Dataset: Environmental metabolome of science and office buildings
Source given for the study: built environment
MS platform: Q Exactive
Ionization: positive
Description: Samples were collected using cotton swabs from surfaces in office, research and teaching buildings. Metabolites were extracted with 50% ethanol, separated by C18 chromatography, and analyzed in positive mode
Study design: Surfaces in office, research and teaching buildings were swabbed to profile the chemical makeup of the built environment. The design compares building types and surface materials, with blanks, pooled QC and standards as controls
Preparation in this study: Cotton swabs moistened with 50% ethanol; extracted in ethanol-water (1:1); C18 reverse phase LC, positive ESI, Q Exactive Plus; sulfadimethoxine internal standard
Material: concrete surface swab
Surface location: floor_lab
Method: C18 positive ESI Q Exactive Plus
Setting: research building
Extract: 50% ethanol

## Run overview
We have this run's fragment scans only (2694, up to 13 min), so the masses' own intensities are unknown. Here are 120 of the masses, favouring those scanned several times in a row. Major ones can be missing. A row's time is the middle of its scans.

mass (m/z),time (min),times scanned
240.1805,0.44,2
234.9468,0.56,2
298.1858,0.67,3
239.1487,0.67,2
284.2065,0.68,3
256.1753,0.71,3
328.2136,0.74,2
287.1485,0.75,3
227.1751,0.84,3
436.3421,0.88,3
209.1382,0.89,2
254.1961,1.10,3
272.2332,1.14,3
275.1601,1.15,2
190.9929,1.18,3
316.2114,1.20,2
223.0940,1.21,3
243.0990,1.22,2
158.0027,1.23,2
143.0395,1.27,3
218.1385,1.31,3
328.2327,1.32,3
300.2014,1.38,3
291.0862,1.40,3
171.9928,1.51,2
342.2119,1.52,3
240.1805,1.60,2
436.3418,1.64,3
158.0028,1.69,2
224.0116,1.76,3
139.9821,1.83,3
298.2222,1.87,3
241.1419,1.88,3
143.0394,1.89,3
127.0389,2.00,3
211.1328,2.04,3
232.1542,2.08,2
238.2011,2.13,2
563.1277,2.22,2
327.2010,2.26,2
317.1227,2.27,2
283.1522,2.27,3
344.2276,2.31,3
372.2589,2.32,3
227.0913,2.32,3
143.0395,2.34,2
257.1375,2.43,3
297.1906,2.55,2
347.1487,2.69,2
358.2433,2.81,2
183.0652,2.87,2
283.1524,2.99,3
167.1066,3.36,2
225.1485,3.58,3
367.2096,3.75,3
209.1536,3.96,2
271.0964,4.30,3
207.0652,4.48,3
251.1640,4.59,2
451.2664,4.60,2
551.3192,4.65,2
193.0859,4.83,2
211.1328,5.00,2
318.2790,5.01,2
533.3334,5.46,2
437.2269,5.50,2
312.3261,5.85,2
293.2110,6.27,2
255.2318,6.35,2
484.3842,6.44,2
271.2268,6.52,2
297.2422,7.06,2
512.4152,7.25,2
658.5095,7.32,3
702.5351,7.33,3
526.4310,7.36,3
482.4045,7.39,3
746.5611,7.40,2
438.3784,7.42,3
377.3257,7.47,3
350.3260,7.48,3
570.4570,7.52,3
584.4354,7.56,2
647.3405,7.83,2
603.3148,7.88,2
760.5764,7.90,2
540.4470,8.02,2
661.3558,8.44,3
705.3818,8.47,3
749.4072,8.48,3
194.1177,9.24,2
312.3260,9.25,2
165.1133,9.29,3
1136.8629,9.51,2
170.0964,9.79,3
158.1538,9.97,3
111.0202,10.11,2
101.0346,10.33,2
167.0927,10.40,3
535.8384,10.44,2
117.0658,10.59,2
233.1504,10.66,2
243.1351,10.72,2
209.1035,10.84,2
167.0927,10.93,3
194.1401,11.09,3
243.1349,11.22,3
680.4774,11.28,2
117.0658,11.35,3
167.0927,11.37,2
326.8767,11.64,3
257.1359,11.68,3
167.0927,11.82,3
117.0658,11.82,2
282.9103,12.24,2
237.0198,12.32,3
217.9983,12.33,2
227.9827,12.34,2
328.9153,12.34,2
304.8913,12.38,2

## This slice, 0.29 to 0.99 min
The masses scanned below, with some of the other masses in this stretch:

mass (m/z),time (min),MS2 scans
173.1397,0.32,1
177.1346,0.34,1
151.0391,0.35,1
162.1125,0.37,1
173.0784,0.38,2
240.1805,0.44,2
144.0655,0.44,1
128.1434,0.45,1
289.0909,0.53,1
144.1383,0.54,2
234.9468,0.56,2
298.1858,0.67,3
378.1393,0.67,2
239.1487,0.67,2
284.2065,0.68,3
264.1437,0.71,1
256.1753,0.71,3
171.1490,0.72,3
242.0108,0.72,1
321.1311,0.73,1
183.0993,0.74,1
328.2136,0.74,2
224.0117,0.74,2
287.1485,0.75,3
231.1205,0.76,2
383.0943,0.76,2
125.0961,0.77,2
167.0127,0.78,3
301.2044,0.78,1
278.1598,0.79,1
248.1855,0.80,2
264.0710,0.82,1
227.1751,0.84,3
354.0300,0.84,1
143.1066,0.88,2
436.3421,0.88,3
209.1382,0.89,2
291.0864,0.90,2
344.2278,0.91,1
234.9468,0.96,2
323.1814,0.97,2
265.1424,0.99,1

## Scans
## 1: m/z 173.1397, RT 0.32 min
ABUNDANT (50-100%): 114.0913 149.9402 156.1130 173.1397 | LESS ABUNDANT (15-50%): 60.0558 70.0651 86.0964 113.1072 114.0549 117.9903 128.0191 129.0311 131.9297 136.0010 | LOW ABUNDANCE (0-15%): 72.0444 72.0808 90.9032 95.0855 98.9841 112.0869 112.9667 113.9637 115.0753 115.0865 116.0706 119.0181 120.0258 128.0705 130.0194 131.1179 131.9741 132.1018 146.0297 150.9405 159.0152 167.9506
C7H17N4O+; most likely C7H16N4O as [M+H]+. No structure assigned.

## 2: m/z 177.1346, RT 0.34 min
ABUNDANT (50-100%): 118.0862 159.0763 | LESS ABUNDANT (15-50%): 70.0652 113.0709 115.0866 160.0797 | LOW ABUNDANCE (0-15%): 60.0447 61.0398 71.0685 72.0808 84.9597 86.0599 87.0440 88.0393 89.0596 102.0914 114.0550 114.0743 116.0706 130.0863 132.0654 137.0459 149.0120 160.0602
Best ion formula, uncertain: C6H17N4O2+. This ion alone may not settle the call.
Peaks: 118.0862 C5H12NO2+ (CH5N3 lost) | 116.0706 C5H10NO2+ (CH7N3 lost) | 115.0866 C5H11N2O+ (CH6N2O lost) | 113.0709 C5H9N2O+ | 89.0596 C4H9O2+ (C2H8N4 lost) | 88.0393 C3H6NO2+ (C3H11N3 lost) | 72.0808 C4H10N+ (C2H7N3O2 lost) | 70.0652 C4H8N+ (C2H9N3O2 lost)

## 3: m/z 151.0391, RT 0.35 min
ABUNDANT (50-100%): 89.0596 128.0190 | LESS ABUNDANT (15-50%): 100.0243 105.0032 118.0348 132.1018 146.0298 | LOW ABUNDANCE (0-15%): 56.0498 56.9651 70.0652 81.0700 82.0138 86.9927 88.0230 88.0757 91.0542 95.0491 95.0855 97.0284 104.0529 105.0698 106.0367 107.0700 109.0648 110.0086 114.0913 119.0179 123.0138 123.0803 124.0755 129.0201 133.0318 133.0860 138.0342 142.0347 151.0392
Best ion formula, uncertain: C8H7O3+. This ion alone may not settle the call. Much of the strong signal is not assigned to this ion.

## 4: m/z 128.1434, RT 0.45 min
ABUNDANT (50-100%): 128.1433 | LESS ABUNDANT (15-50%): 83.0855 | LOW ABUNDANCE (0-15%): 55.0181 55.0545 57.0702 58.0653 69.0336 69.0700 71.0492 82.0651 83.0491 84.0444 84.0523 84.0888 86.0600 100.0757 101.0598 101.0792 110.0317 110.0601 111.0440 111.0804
Composition C8H18N+; not identified further.

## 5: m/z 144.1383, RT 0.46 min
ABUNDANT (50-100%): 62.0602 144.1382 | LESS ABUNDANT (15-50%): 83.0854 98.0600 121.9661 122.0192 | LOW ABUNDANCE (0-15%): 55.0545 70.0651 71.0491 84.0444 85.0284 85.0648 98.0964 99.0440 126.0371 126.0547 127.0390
[M+H]+ of C8H17NO; best candidate, uncertain: 2-(cyclohexylamino)ethanol, OCCNC1CCCCC1.
Structure candidates for C8H17NO [M+H]+, most likely first: 0.53 2-(cyclohexylamino)ethanol, OCCNC1CCCCC1 | 0.47 other
Peaks: 144.1382 C8H18NO+ precursor | 83.0854 C6H11+ (C2H7NO lost) | 71.0491 C4H7O+ (C4H11N lost) | 70.0651 C4H8N+ (C4H10O lost) | 62.0602 C2H8NO+ (C6H10 lost) | 55.0545 C4H7+ (C4H11NO lost)

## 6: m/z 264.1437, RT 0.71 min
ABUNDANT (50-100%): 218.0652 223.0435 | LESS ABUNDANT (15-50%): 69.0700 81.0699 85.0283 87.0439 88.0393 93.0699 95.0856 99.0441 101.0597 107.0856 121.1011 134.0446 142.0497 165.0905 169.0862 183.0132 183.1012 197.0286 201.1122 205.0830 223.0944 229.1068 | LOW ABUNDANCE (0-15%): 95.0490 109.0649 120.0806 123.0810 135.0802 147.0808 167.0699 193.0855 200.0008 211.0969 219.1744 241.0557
Best ion formula, uncertain: C11H22NO6+. This scan alone may not settle the call.
Peaks: 229.1068 C11H17O5+ (H2O + NH3 lost) | 211.0969 C11H15O4+ (2 H2O + NH3 lost) | 201.1122 C10H17O4+ (CH5NO2 lost) | 193.0855 C11H13O3+ | 183.1012 C10H15O3+ | 169.0862 C9H13O3+ | 167.0699 C9H11O3+ | 165.0905 C10H13O2+ | 147.0808 C10H11O+ | 135.0802 C9H11O+ | 123.0810 C8H11O+ | 121.1011 C9H13+ | 109.0649 C7H9O+ | 107.0856 C8H11+ | 101.0597 C5H9O2+ (C6H13NO4 lost) | 99.0441 C5H7O2+ (C6H15NO4 lost) | 95.0856 C7H11+ (C4H11NO6 lost) | 95.0490 C6H7O+ | 93.0699 C7H9+ | 87.0439 C4H7O2+ (C7H15NO4 lost) | 85.0283 C4H5O2+ (C7H17NO4 lost) | 81.0699 C6H9+ (C5H13NO6 lost) | 69.0700 C5H9+ (C6H13NO6 lost)

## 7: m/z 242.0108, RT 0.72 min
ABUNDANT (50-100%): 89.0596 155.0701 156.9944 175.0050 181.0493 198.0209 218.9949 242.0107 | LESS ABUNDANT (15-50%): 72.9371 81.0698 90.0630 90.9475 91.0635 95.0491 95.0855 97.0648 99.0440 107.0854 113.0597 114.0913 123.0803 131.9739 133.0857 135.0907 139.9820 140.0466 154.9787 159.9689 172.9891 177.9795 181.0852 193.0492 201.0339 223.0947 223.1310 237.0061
Likely iron adduct ion: FeC8H12NO4+.

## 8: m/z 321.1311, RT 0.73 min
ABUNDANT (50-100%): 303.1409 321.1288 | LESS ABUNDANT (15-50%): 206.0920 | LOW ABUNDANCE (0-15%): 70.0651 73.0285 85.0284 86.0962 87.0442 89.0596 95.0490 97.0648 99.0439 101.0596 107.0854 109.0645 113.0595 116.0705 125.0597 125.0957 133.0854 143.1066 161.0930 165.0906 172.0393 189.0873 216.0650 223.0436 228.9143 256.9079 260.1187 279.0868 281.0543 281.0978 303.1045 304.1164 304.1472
Best ion formula, uncertain: C15H22NaO6+. This scan alone may not settle the call.

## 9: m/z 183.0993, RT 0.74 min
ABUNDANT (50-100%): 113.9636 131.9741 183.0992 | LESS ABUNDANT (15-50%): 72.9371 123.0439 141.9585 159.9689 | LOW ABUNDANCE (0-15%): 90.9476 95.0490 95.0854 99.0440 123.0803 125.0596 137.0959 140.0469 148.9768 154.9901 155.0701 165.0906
Best ion formula, uncertain: C6H11N6O+. This scan alone may not settle the call. Much of the strong signal is not assigned to this ion.

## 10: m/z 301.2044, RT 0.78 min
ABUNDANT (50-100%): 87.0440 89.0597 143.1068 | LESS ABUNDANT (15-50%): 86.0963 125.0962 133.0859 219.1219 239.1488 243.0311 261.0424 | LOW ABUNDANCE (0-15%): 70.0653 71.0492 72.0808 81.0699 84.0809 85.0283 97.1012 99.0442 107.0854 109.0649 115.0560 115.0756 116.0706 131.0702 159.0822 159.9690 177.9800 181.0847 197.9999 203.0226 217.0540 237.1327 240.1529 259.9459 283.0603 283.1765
Low-mass fragments fit 125.0962 C8H13O+, 107.0854 C8H11+, 97.1012 C7H13+, 89.0597 C4H9O2+, 87.0440 C4H7O2+, 86.0963 C5H12N+, 85.0283 C4H5O2+, 72.0808 C4H10N+, 71.0492 C4H7O+, 70.0653 C4H8N+.

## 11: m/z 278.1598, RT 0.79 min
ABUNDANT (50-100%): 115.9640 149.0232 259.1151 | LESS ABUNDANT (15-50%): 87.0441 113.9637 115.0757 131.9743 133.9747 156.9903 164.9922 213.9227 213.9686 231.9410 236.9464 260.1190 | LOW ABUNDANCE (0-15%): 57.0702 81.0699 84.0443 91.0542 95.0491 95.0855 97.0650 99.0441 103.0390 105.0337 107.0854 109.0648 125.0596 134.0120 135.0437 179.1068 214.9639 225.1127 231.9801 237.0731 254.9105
Best ion formula, uncertain: C12H24NO6+.

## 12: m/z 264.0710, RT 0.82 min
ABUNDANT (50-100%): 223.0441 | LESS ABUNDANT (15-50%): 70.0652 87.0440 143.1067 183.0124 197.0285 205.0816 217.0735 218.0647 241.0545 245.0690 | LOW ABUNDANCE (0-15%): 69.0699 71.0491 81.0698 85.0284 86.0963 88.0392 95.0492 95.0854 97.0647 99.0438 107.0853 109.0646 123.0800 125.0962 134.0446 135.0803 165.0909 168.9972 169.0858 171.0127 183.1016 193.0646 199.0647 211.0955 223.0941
Composition C9H14NO8+; not identified further. This scan alone may not settle the call.
Peaks: 223.0441 C7H11O8+ (C2H3N lost) | 197.0285 C5H9O8+ (C4H5N lost) | 134.0446 C4H8NO4+ (C5H6O4 lost) | 123.0800 C8H11O+ (CH3NO7 lost) | 109.0646 C7H9O+ (C2H5NO7 lost) | 99.0438 C5H7O2+ (C4H7NO6 lost) | 97.0647 C6H9O+ (C3H5NO7 lost) | 95.0854 C7H11+ (C2H3NO8 lost) | 95.0492 C6H7O+ (C3H7NO7 lost) | 88.0392 C3H6NO2+ (C6H8O6 lost) | 87.0440 C4H7O2+ (C5H7NO6 lost) | 86.0963 C5H12N+ (C4H2O8 lost) | 85.0284 C4H5O2+ (C5H9NO6 lost) | 81.0698 C6H9+ (C3H5NO8 lost) | 71.0491 C4H7O+ (C5H7NO7 lost) | 70.0652 C4H8N+ (C5H6O8 lost) | 69.0699 C5H9+ (C4H5NO8 lost)

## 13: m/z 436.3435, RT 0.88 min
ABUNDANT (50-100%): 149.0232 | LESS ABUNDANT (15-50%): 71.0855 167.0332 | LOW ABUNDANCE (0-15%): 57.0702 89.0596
C26H46NO4+; most likely C26H42O4 as [M+NH4]+. No structure assigned. Class: Benzene and substituted derivatives.
Structure candidates for C26H42O4 [M+NH4]+, most likely first: 0.11 Dinonyl phthalate, CCCCCCCCCOC(=O)c1ccccc1C(=O)OCCCCCCCCC | 0.05 Octyl decyl phthalate, CCCCCCCCCCOC(=O)c1ccccc1C(=O)OCCCCCCCC | 0.04 1-O-heptyl 2-O-undecyl benzene-1,2-dicarboxylate, CCCCCCCCCCCOC(=O)c1ccccc1C(=O)OCCCCCCC | 0.03 bis(2-ethylheptyl) benzene-1,2-dicarboxylate, CCCCCC(CC)COC(=O)c1ccccc1C(=O)OCC(CC)CCCCC | 0.77 other
Peaks: 167.0332 C8H7O4+ | 149.0232 C8H5O3+ | 71.0855 C5H11+ | 57.0702 C4H9+

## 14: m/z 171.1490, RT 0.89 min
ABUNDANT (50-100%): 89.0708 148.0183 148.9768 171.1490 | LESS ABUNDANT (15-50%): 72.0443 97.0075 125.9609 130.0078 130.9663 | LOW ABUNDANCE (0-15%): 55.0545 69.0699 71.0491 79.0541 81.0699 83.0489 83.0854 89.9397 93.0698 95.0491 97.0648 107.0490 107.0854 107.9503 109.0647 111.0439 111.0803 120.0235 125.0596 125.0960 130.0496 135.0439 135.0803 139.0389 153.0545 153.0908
Best ion formula, uncertain: C9H19N2O+. This scan alone may not settle the call. Much of the strong signal is not assigned to this ion.

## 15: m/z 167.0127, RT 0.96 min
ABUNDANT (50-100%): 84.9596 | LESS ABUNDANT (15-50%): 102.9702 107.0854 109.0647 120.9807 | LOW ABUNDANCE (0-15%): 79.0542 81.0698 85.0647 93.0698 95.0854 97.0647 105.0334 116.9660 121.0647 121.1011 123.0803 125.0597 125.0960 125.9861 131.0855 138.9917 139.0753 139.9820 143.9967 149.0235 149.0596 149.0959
Likely calcium adduct ion: CaC5H7N2O2+.

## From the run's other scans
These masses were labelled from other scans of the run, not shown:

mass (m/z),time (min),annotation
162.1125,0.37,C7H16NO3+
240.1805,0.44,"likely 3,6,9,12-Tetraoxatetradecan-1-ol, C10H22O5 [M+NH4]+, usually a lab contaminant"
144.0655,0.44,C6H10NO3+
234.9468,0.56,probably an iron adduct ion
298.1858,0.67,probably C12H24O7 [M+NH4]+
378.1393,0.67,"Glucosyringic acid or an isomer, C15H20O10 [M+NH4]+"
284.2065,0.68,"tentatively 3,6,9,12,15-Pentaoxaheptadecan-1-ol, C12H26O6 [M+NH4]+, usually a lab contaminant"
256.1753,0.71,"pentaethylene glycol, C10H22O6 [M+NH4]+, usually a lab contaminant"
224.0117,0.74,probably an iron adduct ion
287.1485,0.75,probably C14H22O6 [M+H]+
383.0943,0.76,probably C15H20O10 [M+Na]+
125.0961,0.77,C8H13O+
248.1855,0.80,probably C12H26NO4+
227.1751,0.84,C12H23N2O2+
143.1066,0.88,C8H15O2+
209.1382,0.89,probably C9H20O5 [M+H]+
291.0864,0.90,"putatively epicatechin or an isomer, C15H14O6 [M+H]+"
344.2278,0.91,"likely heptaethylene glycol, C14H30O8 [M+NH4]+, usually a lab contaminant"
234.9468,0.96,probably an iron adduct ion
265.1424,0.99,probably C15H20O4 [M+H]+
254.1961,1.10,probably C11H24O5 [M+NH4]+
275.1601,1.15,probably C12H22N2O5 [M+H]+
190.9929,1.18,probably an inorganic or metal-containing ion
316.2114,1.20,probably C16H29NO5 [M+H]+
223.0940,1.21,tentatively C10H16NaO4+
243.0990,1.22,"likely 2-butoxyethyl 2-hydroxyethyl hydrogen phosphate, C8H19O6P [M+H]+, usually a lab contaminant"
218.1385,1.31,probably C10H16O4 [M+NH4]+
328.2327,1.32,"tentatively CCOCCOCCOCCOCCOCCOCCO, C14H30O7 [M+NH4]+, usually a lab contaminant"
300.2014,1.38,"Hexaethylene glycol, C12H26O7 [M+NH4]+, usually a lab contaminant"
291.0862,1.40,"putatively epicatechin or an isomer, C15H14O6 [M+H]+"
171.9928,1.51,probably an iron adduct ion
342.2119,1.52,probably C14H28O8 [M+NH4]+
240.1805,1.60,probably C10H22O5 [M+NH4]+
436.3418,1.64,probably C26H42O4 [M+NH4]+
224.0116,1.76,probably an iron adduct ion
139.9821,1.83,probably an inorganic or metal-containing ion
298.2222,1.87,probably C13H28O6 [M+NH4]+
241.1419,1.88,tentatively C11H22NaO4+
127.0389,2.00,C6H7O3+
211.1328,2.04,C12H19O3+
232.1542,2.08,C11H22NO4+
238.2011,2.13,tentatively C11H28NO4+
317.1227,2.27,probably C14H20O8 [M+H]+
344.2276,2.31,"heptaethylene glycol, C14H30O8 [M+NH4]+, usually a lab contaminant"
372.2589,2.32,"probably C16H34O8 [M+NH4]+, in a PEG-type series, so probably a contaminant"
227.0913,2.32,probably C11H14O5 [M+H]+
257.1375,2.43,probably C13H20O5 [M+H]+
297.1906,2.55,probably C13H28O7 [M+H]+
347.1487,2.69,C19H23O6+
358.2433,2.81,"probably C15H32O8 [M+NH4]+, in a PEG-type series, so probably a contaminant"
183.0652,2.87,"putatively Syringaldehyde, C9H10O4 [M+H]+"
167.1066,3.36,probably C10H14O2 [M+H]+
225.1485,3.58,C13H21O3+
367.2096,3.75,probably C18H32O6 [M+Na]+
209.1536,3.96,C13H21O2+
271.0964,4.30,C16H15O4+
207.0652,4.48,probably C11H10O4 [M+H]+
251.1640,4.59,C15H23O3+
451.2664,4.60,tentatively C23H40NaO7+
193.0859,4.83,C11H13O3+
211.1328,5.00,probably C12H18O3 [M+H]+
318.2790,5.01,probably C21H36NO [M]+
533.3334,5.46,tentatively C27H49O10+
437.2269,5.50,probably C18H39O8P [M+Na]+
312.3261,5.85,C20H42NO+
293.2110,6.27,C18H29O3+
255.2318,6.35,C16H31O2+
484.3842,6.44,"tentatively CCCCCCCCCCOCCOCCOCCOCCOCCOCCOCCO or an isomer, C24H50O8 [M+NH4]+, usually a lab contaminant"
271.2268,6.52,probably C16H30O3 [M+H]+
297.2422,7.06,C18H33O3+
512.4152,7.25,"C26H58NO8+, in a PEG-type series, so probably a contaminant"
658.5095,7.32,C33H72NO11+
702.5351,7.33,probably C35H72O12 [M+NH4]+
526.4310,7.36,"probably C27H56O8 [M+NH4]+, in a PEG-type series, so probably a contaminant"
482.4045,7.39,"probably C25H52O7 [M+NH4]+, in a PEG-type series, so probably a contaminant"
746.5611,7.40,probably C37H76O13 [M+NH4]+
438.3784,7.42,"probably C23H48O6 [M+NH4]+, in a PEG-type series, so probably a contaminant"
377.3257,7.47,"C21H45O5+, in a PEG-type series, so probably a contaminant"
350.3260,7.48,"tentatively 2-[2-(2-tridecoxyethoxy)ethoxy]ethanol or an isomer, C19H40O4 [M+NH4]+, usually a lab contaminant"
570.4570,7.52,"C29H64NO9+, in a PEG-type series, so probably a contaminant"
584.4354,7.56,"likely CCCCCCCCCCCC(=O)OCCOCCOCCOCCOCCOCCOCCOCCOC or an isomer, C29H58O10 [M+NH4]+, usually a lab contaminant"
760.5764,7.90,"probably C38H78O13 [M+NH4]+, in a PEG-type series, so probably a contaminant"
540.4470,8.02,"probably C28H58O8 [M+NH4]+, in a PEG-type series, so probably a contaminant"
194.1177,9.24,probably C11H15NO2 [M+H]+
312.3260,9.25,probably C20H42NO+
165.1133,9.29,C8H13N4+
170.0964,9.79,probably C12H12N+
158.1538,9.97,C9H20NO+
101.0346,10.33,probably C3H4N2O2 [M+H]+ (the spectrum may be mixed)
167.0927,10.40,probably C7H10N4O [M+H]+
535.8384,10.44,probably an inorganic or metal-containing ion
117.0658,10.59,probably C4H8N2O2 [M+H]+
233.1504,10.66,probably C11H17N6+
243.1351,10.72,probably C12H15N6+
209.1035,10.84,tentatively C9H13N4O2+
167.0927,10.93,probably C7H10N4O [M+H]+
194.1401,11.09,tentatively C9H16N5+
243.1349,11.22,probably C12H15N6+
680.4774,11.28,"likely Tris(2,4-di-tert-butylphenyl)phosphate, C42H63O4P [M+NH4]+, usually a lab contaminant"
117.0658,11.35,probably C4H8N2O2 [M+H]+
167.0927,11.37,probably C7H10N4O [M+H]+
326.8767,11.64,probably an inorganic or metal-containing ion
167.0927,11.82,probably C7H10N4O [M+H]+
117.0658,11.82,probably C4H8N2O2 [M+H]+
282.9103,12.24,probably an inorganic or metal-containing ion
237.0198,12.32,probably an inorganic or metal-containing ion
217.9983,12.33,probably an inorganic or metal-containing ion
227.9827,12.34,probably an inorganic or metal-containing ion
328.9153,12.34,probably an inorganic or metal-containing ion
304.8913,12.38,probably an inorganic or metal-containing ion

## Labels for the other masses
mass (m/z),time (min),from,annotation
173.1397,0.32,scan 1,probably C7H16N4O [M+H]+
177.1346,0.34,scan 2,tentatively C6H17N4O2+
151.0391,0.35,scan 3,tentatively C8H7O3+ (the spectrum may be mixed)
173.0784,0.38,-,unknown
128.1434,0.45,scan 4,probably C8H18N+
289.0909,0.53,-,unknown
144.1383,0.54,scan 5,"tentatively 2-(cyclohexylamino)ethanol, C8H17NO [M+H]+, usually a lab contaminant"
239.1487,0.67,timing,"probably [M+H]+ of the molecule that gives 256.1753 (pentaethylene glycol), usually a lab contaminant"
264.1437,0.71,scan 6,tentatively C11H22NO6+
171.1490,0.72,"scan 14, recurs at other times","tentatively C9H19N2O+ (the spectrum may be mixed) (perhaps background, or a peak's tail)"
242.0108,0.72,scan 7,probably an iron adduct ion
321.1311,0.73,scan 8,tentatively C15H22NaO6+
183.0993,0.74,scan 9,tentatively C6H11N6O+ (the spectrum may be mixed)
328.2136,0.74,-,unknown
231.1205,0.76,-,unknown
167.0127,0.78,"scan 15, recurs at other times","probably a calcium adduct ion (perhaps background, or a peak's tail)"
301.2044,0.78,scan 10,unknown
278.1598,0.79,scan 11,tentatively C12H24NO6+
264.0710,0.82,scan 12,probably C9H14NO8+
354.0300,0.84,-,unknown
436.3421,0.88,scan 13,probably C26H42O4 [M+NH4]+
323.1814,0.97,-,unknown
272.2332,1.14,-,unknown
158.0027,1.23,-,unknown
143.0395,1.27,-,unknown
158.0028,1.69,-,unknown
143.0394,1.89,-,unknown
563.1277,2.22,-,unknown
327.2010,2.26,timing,"probably [M+H]+ of the molecule that gives 344.2276 (heptaethylene glycol), usually a lab contaminant"
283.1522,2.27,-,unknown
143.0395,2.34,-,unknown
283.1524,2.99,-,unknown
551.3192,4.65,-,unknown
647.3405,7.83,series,"likely a PEG-type polymer or detergent, in a series 44.026 Da apart in neutral mass"
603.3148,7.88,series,"likely a PEG-type polymer or detergent, in a series 44.026 Da apart in neutral mass"
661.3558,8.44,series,"likely a PEG-type polymer or detergent, in a series 44.026 Da apart in neutral mass"
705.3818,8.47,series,"likely a PEG-type polymer or detergent, in a series 44.026 Da apart in neutral mass"
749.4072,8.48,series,"likely a PEG-type polymer or detergent, in a series 44.026 Da apart in neutral mass"
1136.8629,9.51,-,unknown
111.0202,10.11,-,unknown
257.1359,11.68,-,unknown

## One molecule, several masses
- At 0.71 min, 2 masses probably come from one molecule, pentaethylene glycol (C10H22O6), usually a lab contaminant: 256.1753 [M+NH4]+ and 239.1487 [M+H]+.
- At 2.31 min, 2 masses probably come from one molecule, heptaethylene glycol (C14H30O8), usually a lab contaminant: 344.2276 [M+NH4]+ and 327.2010 [M+H]+.